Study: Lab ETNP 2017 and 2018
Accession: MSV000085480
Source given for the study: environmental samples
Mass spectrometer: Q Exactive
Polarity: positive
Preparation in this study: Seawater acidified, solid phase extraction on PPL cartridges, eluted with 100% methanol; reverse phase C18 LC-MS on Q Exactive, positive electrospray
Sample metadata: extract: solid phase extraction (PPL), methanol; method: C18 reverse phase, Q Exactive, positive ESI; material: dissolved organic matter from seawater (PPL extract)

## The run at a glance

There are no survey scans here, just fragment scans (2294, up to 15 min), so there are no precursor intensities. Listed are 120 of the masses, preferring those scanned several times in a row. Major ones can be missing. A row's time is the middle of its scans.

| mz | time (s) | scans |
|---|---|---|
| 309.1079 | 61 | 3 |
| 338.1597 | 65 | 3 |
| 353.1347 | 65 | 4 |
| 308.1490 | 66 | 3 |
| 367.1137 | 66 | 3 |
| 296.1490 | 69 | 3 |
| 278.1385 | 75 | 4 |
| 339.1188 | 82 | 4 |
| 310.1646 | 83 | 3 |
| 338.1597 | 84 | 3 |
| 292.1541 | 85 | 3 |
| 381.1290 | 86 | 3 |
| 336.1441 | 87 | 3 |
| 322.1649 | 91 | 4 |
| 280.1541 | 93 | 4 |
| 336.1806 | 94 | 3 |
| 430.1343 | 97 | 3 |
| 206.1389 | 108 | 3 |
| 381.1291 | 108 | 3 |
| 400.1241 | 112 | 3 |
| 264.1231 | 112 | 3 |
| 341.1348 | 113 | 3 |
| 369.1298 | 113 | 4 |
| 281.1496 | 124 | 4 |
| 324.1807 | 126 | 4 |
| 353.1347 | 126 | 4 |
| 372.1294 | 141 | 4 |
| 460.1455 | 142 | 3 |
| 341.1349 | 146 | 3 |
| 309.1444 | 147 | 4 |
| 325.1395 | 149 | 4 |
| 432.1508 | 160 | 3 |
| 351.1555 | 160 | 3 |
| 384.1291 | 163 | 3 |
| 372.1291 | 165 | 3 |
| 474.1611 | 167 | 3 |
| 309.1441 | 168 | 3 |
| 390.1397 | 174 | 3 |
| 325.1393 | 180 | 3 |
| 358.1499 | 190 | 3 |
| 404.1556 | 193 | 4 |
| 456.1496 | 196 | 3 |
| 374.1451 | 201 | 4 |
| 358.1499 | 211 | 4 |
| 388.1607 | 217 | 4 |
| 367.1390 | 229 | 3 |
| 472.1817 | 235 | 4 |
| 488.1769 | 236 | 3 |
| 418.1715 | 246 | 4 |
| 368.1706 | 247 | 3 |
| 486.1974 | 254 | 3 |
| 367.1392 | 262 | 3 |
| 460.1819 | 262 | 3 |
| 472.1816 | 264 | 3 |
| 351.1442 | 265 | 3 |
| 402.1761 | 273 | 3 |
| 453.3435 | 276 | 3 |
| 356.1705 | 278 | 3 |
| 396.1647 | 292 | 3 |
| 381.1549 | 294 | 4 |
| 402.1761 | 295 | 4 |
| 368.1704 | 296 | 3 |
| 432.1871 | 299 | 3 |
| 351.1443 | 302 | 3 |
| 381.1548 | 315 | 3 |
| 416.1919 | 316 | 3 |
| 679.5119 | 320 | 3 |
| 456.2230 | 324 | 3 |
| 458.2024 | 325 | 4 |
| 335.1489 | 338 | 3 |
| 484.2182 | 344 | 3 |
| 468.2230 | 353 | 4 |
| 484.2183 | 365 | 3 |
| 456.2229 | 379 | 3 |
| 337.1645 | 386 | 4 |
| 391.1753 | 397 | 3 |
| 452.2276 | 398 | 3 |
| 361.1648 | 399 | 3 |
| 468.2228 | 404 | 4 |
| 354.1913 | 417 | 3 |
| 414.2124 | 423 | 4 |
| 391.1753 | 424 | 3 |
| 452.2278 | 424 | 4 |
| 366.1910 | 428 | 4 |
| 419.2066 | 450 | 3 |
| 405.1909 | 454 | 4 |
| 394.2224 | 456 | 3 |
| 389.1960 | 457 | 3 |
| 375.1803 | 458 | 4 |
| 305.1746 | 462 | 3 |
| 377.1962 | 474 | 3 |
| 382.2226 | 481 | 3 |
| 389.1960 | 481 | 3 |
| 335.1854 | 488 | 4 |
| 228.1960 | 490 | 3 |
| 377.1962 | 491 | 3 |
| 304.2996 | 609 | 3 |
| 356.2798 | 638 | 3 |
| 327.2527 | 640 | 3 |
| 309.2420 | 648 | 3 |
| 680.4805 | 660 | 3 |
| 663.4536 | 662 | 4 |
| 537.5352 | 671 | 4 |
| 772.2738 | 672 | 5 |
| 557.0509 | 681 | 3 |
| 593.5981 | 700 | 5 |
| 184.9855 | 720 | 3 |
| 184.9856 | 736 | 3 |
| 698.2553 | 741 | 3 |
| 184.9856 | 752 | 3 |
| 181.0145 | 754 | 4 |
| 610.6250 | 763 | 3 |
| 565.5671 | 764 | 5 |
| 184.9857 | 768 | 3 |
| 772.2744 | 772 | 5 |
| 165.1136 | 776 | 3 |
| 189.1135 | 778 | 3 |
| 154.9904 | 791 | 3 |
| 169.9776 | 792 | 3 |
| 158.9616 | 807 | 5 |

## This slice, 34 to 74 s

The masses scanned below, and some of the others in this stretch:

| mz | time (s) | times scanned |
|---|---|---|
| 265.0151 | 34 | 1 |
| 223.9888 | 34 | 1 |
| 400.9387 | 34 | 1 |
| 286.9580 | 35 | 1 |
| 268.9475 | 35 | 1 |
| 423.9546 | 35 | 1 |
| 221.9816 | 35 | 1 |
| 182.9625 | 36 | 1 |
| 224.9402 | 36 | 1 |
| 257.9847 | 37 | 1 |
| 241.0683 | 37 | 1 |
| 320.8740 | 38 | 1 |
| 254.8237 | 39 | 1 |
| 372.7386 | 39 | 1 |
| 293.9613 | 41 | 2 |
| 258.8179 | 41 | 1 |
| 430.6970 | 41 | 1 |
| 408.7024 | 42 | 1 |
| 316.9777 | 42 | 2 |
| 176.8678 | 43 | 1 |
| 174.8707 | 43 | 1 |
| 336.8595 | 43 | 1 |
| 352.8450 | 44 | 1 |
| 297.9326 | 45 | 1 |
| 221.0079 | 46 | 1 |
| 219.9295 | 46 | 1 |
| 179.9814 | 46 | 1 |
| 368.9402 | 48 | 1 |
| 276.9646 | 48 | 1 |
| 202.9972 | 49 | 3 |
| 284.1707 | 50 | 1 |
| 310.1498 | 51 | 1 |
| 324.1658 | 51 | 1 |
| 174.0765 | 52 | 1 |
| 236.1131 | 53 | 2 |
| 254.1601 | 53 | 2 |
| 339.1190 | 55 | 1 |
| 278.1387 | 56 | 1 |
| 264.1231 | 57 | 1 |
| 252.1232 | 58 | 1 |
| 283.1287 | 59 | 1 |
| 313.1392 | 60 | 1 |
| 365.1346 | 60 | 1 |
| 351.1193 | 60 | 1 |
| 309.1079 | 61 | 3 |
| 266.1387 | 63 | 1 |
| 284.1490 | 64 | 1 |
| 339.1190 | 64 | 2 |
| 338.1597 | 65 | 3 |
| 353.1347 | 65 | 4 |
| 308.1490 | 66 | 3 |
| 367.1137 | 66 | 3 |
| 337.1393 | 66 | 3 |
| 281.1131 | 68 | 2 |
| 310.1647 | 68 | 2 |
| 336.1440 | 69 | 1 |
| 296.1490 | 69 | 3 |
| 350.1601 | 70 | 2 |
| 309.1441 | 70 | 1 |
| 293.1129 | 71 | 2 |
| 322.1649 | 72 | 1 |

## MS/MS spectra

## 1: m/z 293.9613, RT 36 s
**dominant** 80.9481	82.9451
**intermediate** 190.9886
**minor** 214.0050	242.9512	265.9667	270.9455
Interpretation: Likely inorganic or metal-containing ion. (p = 0.80)

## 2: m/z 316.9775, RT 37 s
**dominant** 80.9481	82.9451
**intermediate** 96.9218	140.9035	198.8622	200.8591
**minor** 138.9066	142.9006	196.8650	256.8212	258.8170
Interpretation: Likely inorganic or metal-containing ion. (p = 0.80)

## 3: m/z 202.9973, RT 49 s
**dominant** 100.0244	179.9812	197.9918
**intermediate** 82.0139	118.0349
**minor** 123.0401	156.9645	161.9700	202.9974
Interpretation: Probably not a sample metabolite as such: magnesium adduct ion, MgC4H7N2O4S+. (p = 0.50)

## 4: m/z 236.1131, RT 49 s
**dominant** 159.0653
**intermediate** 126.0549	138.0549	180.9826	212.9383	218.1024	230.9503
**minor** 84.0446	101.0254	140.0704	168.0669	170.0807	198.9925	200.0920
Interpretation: Tentatively triacetin, CC(=O)OCC(COC(C)=O)OC(C)=O or a related isomer (C9H14O6, [M+NH4]+). (p = 0.61).
Possible structures for C9H14O6 [M+NH4]+ (probability):
triacetin, CC(=O)OCC(COC(C)=O)OC(C)=O (44%)
not listed (56%)
Annotated peaks:
159.0653: C7H11O4+ (C2H7NO2 lost)
218.1024: C9H16NO5+ (H2O lost)

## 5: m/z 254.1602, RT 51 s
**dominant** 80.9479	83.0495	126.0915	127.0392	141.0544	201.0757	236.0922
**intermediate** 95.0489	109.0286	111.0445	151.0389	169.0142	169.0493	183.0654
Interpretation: No annotation.

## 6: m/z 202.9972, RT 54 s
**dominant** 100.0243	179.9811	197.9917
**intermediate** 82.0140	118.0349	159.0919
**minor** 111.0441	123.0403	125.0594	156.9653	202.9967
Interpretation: Probably not a sample metabolite as such: magnesium adduct ion, MgC4H7N2O4S+. (p = 0.50)

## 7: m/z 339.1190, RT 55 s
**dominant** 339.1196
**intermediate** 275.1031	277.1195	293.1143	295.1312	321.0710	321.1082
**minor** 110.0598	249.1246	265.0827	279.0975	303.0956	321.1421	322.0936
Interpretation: Best ion formula, uncertain: C15H19N2O7+. (p = 0.81).
Annotated peaks:
110.0598: C6H8NO+
265.0827: C12H13N2O5+ (C3H6O2 lost)
275.1031: C14H15N2O4+ (CH2O2 + H2O lost)
277.1195: C14H17N2O4+ (CH2O3 lost)
279.0975: C13H15N2O5+ (C2H4O2 lost)
293.1143: C14H17N2O5+ (CH2O2 lost)
321.1082: C15H17N2O6+ (H2O lost)
322.0936: C15H16NO7+ (NH3 lost)
339.1196: precursor

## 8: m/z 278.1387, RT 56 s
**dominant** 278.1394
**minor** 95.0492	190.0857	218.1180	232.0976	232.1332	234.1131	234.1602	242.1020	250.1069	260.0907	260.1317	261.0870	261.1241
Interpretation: Ion C15H20NO4+, likely [M+H]+ of C15H19NO4; structure open. (p = 0.73).
Annotated peaks:
95.0492: C6H7O+
190.0857: C11H12NO2+ (C4H8O2 lost)
218.1180: C13H16NO2+ (C2H4O2 lost)
232.0976: C13H14NO3+ (C2H6O lost)
232.1332: C14H18NO2+ (CH2O2 lost)
234.1131: C13H16NO3+ (C2H4O lost)
250.1069: C13H16NO4+ (C2H4 lost)
278.1394: precursor

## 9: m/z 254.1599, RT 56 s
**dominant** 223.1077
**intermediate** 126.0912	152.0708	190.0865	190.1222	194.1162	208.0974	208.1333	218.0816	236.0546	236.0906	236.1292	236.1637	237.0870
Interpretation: Best ion formula, uncertain: C10H24NO6+. The call may need more than this one scan.

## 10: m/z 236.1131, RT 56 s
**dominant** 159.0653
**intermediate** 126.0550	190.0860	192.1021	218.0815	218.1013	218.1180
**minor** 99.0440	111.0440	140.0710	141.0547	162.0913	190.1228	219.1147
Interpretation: Likely triacetin, CC(=O)OCC(COC(C)=O)OC(C)=O (C9H14O6, [M+NH4]+). (p = 0.79).
Possible structures for C9H14O6 [M+NH4]+ (probability):
triacetin, CC(=O)OCC(COC(C)=O)OC(C)=O (79%)
1,1-diacetyloxypropan-2-yl acetate, CC(=O)OC(C)C(OC(C)=O)OC(C)=O (4%)
not listed (17%)
Annotated peaks:
159.0653: C7H11O4+ (C2H7NO2 lost)
218.1013: C9H16NO5+ (H2O lost)

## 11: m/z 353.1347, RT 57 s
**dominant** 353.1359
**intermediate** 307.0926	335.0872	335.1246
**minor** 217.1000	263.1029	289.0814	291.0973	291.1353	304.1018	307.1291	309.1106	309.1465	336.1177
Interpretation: Best ion formula, uncertain: C16H21N2O7+. A better scan would help confirm this. (p = 0.83).
Annotated peaks:
263.1029: C13H15N2O4+ (C3H6O3 lost)
289.0814: C14H13N2O5+
291.0973: C14H15N2O5+ (C2H6O2 lost)
291.1353: C15H19N2O4+ (CH2O3 lost)
307.0926: C14H15N2O6+ (C2H6O lost)
307.1291: C15H19N2O5+ (CH2O2 lost)
335.1246: C16H19N2O6+ (H2O lost)
353.1359: precursor

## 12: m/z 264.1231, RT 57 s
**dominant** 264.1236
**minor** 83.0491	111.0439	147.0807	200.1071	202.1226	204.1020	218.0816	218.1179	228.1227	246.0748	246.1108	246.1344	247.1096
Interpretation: Best ion formula, uncertain: C14H18NO4+. (p = 0.72).
Annotated peaks:
83.0491: C5H7O+
111.0439: C6H7O2+
147.0807: C10H11O+
200.1071: C13H14NO+ (CH2O2 + H2O lost)
202.1226: C13H16NO+ (CH2O3 lost)
204.1020: C12H14NO2+ (C2H4O2 lost)
218.0816: C12H12NO3+ (C2H6O lost)
218.1179: C13H16NO2+ (CH2O2 lost)
264.1236: precursor

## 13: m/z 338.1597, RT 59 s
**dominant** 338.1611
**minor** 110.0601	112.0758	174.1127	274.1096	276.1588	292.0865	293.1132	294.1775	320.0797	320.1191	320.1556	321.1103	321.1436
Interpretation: Best ion formula, uncertain: C17H24NO6+. A better scan would help confirm this.

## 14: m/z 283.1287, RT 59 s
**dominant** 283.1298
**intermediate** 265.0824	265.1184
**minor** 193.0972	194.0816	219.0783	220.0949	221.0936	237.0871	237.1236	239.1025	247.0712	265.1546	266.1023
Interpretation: Best ion formula, uncertain: C13H19N2O5+. (p = 0.67).
Annotated peaks:
193.0972: C10H13N2O2+ (C3H6O3 lost)
194.0816: C10H12NO3+ (C3H7NO2 lost)
237.0871: C11H13N2O4+ (C2H6O lost)
237.1236: C12H17N2O3+ (CH2O2 lost)
239.1025: C11H15N2O4+ (C2H4O lost)
265.1184: C13H17N2O4+ (H2O lost)
266.1023: C13H16NO5+ (NH3 lost)
283.1298: precursor

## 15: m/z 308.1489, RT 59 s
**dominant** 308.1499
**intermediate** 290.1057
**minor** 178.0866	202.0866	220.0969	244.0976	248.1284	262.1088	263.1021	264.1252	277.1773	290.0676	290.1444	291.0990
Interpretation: Best ion formula, uncertain: C16H22NO5+. A better scan would help confirm this.

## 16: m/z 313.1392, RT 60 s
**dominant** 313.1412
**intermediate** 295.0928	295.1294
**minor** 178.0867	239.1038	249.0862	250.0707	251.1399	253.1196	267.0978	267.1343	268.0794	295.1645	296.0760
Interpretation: Best ion formula, uncertain: C14H21N2O6+. (p = 0.89).
Annotated peaks:
178.0867: C10H12NO2+
249.0862: C12H13N2O4+
250.0707: C12H12NO5+
251.1399: C13H19N2O3+ (CH2O3 lost)
267.0978: C12H15N2O5+ (C2H6O lost)
267.1343: C13H19N2O4+ (CH2O2 lost)
295.1294: C14H19N2O5+ (H2O lost)
313.1412: precursor

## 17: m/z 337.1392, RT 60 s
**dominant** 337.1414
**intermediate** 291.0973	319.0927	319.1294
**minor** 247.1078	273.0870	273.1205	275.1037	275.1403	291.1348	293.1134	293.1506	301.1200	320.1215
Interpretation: Best ion formula, uncertain: C16H21N2O6+. (p = 0.73).
Annotated peaks:
247.1078: C13H15N2O3+ (C3H6O3 lost)
273.0870: C14H13N2O4+
273.1205: C12H19NO6+•
275.1037: C14H15N2O4+ (C2H6O2 lost)
275.1403: C15H19N2O3+ (CH2O3 lost)
291.0973: C14H15N2O5+ (C2H6O lost)
291.1348: C15H19N2O4+ (CH2O2 lost)
293.1134: C14H17N2O5+ (C2H4O lost)
293.1506: C15H21N2O4+ (CO2 lost)
319.1294: C16H19N2O5+ (H2O lost)
337.1414: precursor

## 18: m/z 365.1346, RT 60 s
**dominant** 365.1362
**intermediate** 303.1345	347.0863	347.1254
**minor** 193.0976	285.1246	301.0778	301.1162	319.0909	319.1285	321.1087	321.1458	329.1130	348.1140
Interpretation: Best ion formula, uncertain: C17H21N2O7+. (p = 0.86).
Annotated peaks:
193.0976: C10H13N2O2+
285.1246: C16H17N2O3+ (CH4O4 lost)
301.1162: C13H19NO7+•
303.1345: C16H19N2O4+ (CH2O3 lost)
319.1285: C16H19N2O5+ (CH2O2 lost)
321.1087: C15H17N2O6+ (C2H4O lost)
321.1458: C16H21N2O5+ (CO2 lost)
329.1130: C17H17N2O5+ (2 H2O lost)
347.1254: C17H19N2O6+ (H2O lost)
365.1362: precursor

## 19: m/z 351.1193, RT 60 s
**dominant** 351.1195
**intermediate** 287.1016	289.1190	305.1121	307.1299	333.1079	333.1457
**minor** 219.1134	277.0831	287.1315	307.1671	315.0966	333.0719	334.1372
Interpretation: Mass differences fit H2O to 333.1079, CO2 to 307.1299.

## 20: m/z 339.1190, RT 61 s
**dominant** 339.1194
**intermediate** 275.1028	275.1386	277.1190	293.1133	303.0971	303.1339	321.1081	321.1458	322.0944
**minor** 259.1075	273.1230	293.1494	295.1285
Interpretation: Ion C15H19N2O7+, likely [M+H]+ of C15H18N2O7; structure open. (p = 0.85).
Annotated peaks:
259.1075: C14H15N2O3+ (CH4O4 lost)
275.1028: C14H15N2O4+ (CH2O2 + H2O lost)
277.1190: C14H17N2O4+ (CH2O3 lost)
293.1133: C14H17N2O5+ (CH2O2 lost)
295.1285: C14H19N2O5+ (CO2 lost)
303.0971: C15H15N2O5+ (2 H2O lost)
321.1081: C15H17N2O6+ (H2O lost)
339.1194: precursor

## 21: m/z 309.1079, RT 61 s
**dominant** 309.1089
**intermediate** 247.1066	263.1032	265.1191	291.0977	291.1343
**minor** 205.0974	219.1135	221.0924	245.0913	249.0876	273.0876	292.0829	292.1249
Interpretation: Ion C14H17N2O6+, likely [M+H]+ of C14H16N2O6; structure open. (p = 0.87).
Annotated peaks:
205.0974: C11H13N2O2+
219.1135: C12H15N2O2+ (C2H2O4 lost)
221.0924: C11H13N2O3+ (C3H4O3 lost)
245.0913: C13H13N2O3+ (CH2O2 + H2O lost)
247.1066: C13H15N2O3+ (CH2O3 lost)
249.0876: C12H13N2O4+ (C2H4O2 lost)
263.1032: C13H15N2O4+ (CH2O2 lost)
265.1191: C13H17N2O4+ (CO2 lost)
273.0876: C14H13N2O4+ (2 H2O lost)
291.0977: C14H15N2O5+ (H2O lost)
292.0829: C14H14NO6+ (NH3 lost)
309.1089: precursor

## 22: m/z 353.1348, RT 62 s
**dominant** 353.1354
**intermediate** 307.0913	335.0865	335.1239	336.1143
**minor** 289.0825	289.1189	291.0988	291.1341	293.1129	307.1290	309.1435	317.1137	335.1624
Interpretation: Best ion formula, uncertain: C16H21N2O7+. (p = 0.85).
Annotated peaks:
289.0825: C14H13N2O5+
289.1189: C15H17N2O4+ (CH2O2 + H2O lost)
291.0988: C14H15N2O5+ (C2H6O2 lost)
291.1341: C15H19N2O4+ (CH2O3 lost)
293.1129: C14H17N2O5+ (C2H4O2 lost)
307.0913: C14H15N2O6+ (C2H6O lost)
307.1290: C15H19N2O5+ (CH2O2 lost)
309.1435: C15H21N2O5+ (CO2 lost)
317.1137: C16H17N2O5+ (2 H2O lost)
335.1239: C16H19N2O6+ (H2O lost)
353.1354: precursor

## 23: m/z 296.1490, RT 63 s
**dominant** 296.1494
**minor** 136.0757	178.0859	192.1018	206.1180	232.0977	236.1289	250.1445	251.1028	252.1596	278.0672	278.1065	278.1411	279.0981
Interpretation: Best ion formula, uncertain: C15H22NO5+. Another ion of the same compound would help confirm this. (p = 0.90).
Annotated peaks:
136.0757: C8H10NO+
178.0859: C10H12NO2+
192.1018: C11H14NO2+
206.1180: C12H16NO2+ (C3H6O3 lost)
232.0977: C13H14NO3+
236.1289: C13H18NO3+ (C2H4O2 lost)
250.1445: C14H20NO3+ (CH2O2 lost)
252.1596: C14H22NO3+ (CO2 lost)
296.1494: precursor

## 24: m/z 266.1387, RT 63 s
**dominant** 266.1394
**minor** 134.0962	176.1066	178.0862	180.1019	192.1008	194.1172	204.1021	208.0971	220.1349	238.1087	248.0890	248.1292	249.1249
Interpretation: The ion is C14H20NO4+. (p = 1.00).
Annotated peaks:
134.0962: C9H12N+
176.1066: C11H14NO+ (C3H6O3 lost)
178.0862: C10H12NO2+ (C4H8O2 lost)
180.1019: C10H14NO2+ (C4H6O2 lost)
194.1172: C11H16NO2+ (C3H4O2 lost)
204.1021: C12H14NO2+ (C2H6O2 lost)
208.0971: C11H14NO3+ (C3H6O lost)
248.1292: C14H18NO3+ (H2O lost)
266.1394: precursor

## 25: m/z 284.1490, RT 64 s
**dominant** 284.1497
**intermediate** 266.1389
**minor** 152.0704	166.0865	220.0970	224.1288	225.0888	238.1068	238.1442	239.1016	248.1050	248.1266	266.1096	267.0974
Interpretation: The ion is C14H22NO5+. A better scan would help confirm this. (p = 0.96).
Annotated peaks:
152.0704: C8H10NO2+
166.0865: C9H12NO2+
220.0970: C12H14NO3+
224.1288: C12H18NO3+ (C2H4O2 lost)
238.1068: C12H16NO4+ (C2H6O lost)
238.1442: C13H20NO3+ (CH2O2 lost)
248.1050: C14H16O4+•
266.1389: C14H20NO4+ (H2O lost)
284.1497: precursor

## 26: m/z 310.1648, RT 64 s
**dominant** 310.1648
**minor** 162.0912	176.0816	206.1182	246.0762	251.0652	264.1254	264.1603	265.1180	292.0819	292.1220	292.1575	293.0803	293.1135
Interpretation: Mass differences fit CH2O2 to 264.1603.

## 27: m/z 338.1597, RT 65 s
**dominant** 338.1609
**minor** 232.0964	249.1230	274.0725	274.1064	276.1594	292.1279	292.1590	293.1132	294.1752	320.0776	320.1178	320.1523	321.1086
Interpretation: Best ion formula, uncertain: C17H24NO6+. A better scan would help confirm this.

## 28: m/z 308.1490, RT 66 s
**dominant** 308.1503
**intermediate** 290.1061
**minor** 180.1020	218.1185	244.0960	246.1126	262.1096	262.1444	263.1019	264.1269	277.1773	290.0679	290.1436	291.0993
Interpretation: Best ion formula, uncertain: C16H22NO5+.

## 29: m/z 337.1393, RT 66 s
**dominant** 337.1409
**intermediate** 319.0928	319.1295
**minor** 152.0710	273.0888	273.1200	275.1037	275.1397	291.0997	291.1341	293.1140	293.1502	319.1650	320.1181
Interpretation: Best ion formula, uncertain: C16H21N2O6+. (p = 0.85).
Annotated peaks:
152.0710: C8H10NO2+
273.1200: C12H19NO6+•
275.1037: C14H15N2O4+ (C2H6O2 lost)
275.1397: C15H19N2O3+ (CH2O3 lost)
291.1341: C15H19N2O4+ (CH2O2 lost)
293.1140: C14H17N2O5+ (C2H4O lost)
293.1502: C15H21N2O4+ (CO2 lost)
319.1295: C16H19N2O5+ (H2O lost)
337.1409: precursor

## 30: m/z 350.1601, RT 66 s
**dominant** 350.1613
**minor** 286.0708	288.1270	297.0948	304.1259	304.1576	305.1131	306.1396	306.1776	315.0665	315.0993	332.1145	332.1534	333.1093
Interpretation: Unassigned.

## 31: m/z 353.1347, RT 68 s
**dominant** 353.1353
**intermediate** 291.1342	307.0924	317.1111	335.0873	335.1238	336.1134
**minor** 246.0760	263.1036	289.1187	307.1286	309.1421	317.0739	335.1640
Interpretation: Best ion formula, uncertain: C16H21N2O7+. (p = 0.85).
Annotated peaks:
246.0760: C13H12NO4+
263.1036: C13H15N2O4+ (C3H6O3 lost)
289.1187: C15H17N2O4+ (CH2O2 + H2O lost)
291.1342: C15H19N2O4+ (CH2O3 lost)
307.0924: C14H15N2O6+ (C2H6O lost)
307.1286: C15H19N2O5+ (CH2O2 lost)
335.1238: C16H19N2O6+ (H2O lost)
353.1353: precursor

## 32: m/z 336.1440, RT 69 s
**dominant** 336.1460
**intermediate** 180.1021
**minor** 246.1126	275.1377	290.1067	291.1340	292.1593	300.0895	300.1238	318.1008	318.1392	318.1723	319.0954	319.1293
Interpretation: Mass differences fit 2 H2O to 300.1238.

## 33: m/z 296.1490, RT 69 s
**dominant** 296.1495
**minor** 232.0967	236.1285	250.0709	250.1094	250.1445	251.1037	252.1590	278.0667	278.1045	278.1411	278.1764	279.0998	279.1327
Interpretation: Best ion formula, uncertain: C15H22NO5+. Another ion of the same compound would help confirm this.

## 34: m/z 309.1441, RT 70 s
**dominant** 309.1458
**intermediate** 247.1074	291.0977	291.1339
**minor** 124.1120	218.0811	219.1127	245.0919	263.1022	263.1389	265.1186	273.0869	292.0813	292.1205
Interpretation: The ion is C15H21N2O5+. (p = 0.99).
Annotated peaks:
124.1120: C8H14N+
218.0811: C12H12NO3+ (C3H9NO2 lost)
219.1127: C12H15N2O2+ (C3H6O3 lost)
245.0919: C13H13N2O3+
247.1074: C13H15N2O3+ (C2H6O2 lost)
263.1022: C13H15N2O4+ (C2H6O lost)
263.1389: C14H19N2O3+ (CH2O2 lost)
265.1186: C13H17N2O4+ (C2H4O lost)
291.1339: C15H19N2O4+ (H2O lost)
309.1458: precursor

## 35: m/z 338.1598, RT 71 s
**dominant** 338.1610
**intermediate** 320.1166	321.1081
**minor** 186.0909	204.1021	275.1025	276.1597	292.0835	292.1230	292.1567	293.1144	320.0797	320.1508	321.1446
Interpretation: Best ion formula, uncertain: C17H24NO6+. A better scan would help confirm this.

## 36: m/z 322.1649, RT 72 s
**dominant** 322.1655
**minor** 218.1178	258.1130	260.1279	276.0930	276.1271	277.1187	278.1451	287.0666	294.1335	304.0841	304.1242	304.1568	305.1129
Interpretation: Best ion formula, uncertain: C17H24NO5+. A better scan would help confirm this.

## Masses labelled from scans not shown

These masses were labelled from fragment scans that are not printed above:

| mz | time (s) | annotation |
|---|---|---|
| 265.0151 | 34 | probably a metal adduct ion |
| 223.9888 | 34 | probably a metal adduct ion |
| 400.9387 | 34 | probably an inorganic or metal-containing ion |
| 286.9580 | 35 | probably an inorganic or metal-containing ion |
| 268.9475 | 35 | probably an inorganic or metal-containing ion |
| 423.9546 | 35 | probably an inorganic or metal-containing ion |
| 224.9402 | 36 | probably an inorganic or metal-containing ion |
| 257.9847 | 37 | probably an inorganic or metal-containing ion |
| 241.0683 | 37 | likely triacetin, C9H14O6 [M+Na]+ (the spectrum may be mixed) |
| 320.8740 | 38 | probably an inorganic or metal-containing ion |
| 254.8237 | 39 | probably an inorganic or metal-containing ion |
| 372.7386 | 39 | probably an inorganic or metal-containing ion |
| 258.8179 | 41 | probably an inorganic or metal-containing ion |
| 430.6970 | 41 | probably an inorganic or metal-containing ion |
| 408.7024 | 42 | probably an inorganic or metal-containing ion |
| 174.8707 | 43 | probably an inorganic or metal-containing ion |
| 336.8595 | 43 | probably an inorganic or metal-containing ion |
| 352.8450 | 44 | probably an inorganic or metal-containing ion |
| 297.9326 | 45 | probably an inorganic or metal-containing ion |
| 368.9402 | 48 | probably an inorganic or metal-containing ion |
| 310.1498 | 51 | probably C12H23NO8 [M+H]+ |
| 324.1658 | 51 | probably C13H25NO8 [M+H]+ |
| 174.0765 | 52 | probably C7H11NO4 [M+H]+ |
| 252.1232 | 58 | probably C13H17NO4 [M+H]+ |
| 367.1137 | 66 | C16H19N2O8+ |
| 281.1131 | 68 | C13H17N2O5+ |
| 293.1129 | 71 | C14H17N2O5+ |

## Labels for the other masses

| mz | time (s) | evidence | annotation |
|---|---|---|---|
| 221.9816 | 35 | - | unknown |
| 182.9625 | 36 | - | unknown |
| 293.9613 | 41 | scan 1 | probably an inorganic or metal-containing ion |
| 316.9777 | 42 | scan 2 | probably an inorganic or metal-containing ion |
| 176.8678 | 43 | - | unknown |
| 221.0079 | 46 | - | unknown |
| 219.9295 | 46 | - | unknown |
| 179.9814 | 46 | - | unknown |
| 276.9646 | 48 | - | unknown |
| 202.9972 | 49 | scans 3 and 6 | probably a magnesium adduct ion |
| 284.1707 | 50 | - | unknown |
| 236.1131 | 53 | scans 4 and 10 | likely triacetin, C9H14O6 [M+NH4]+ |
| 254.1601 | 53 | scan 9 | tentatively C10H24NO6+ |
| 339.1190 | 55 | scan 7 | tentatively C15H19N2O7+ |
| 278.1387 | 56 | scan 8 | probably C15H19NO4 [M+H]+ |
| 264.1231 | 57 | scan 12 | tentatively C14H18NO4+ |
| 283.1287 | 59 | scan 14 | tentatively C13H19N2O5+ |
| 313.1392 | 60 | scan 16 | tentatively C14H21N2O6+ |
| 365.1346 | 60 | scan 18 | tentatively C17H21N2O7+ |
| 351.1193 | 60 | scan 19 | unknown |
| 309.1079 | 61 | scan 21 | probably C14H16N2O6 [M+H]+ |
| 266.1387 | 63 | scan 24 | C14H20NO4+ |
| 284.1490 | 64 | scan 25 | probably C14H22NO5+ |
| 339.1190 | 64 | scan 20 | probably C15H18N2O7 [M+H]+ |
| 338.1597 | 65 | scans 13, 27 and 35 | tentatively C17H24NO6+ |
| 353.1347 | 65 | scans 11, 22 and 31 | tentatively C16H21N2O7+ |
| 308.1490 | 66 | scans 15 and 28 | tentatively C16H22NO5+ |
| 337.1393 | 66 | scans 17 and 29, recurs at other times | tentatively C16H21N2O6+ (perhaps background, or a peak's tail) |
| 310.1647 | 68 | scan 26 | unknown |
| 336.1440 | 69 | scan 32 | unknown |
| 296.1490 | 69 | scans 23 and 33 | tentatively C15H22NO5+ |
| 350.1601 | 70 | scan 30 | unknown |
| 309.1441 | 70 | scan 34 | C15H21N2O5+ |
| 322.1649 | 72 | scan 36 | tentatively C17H24NO5+ |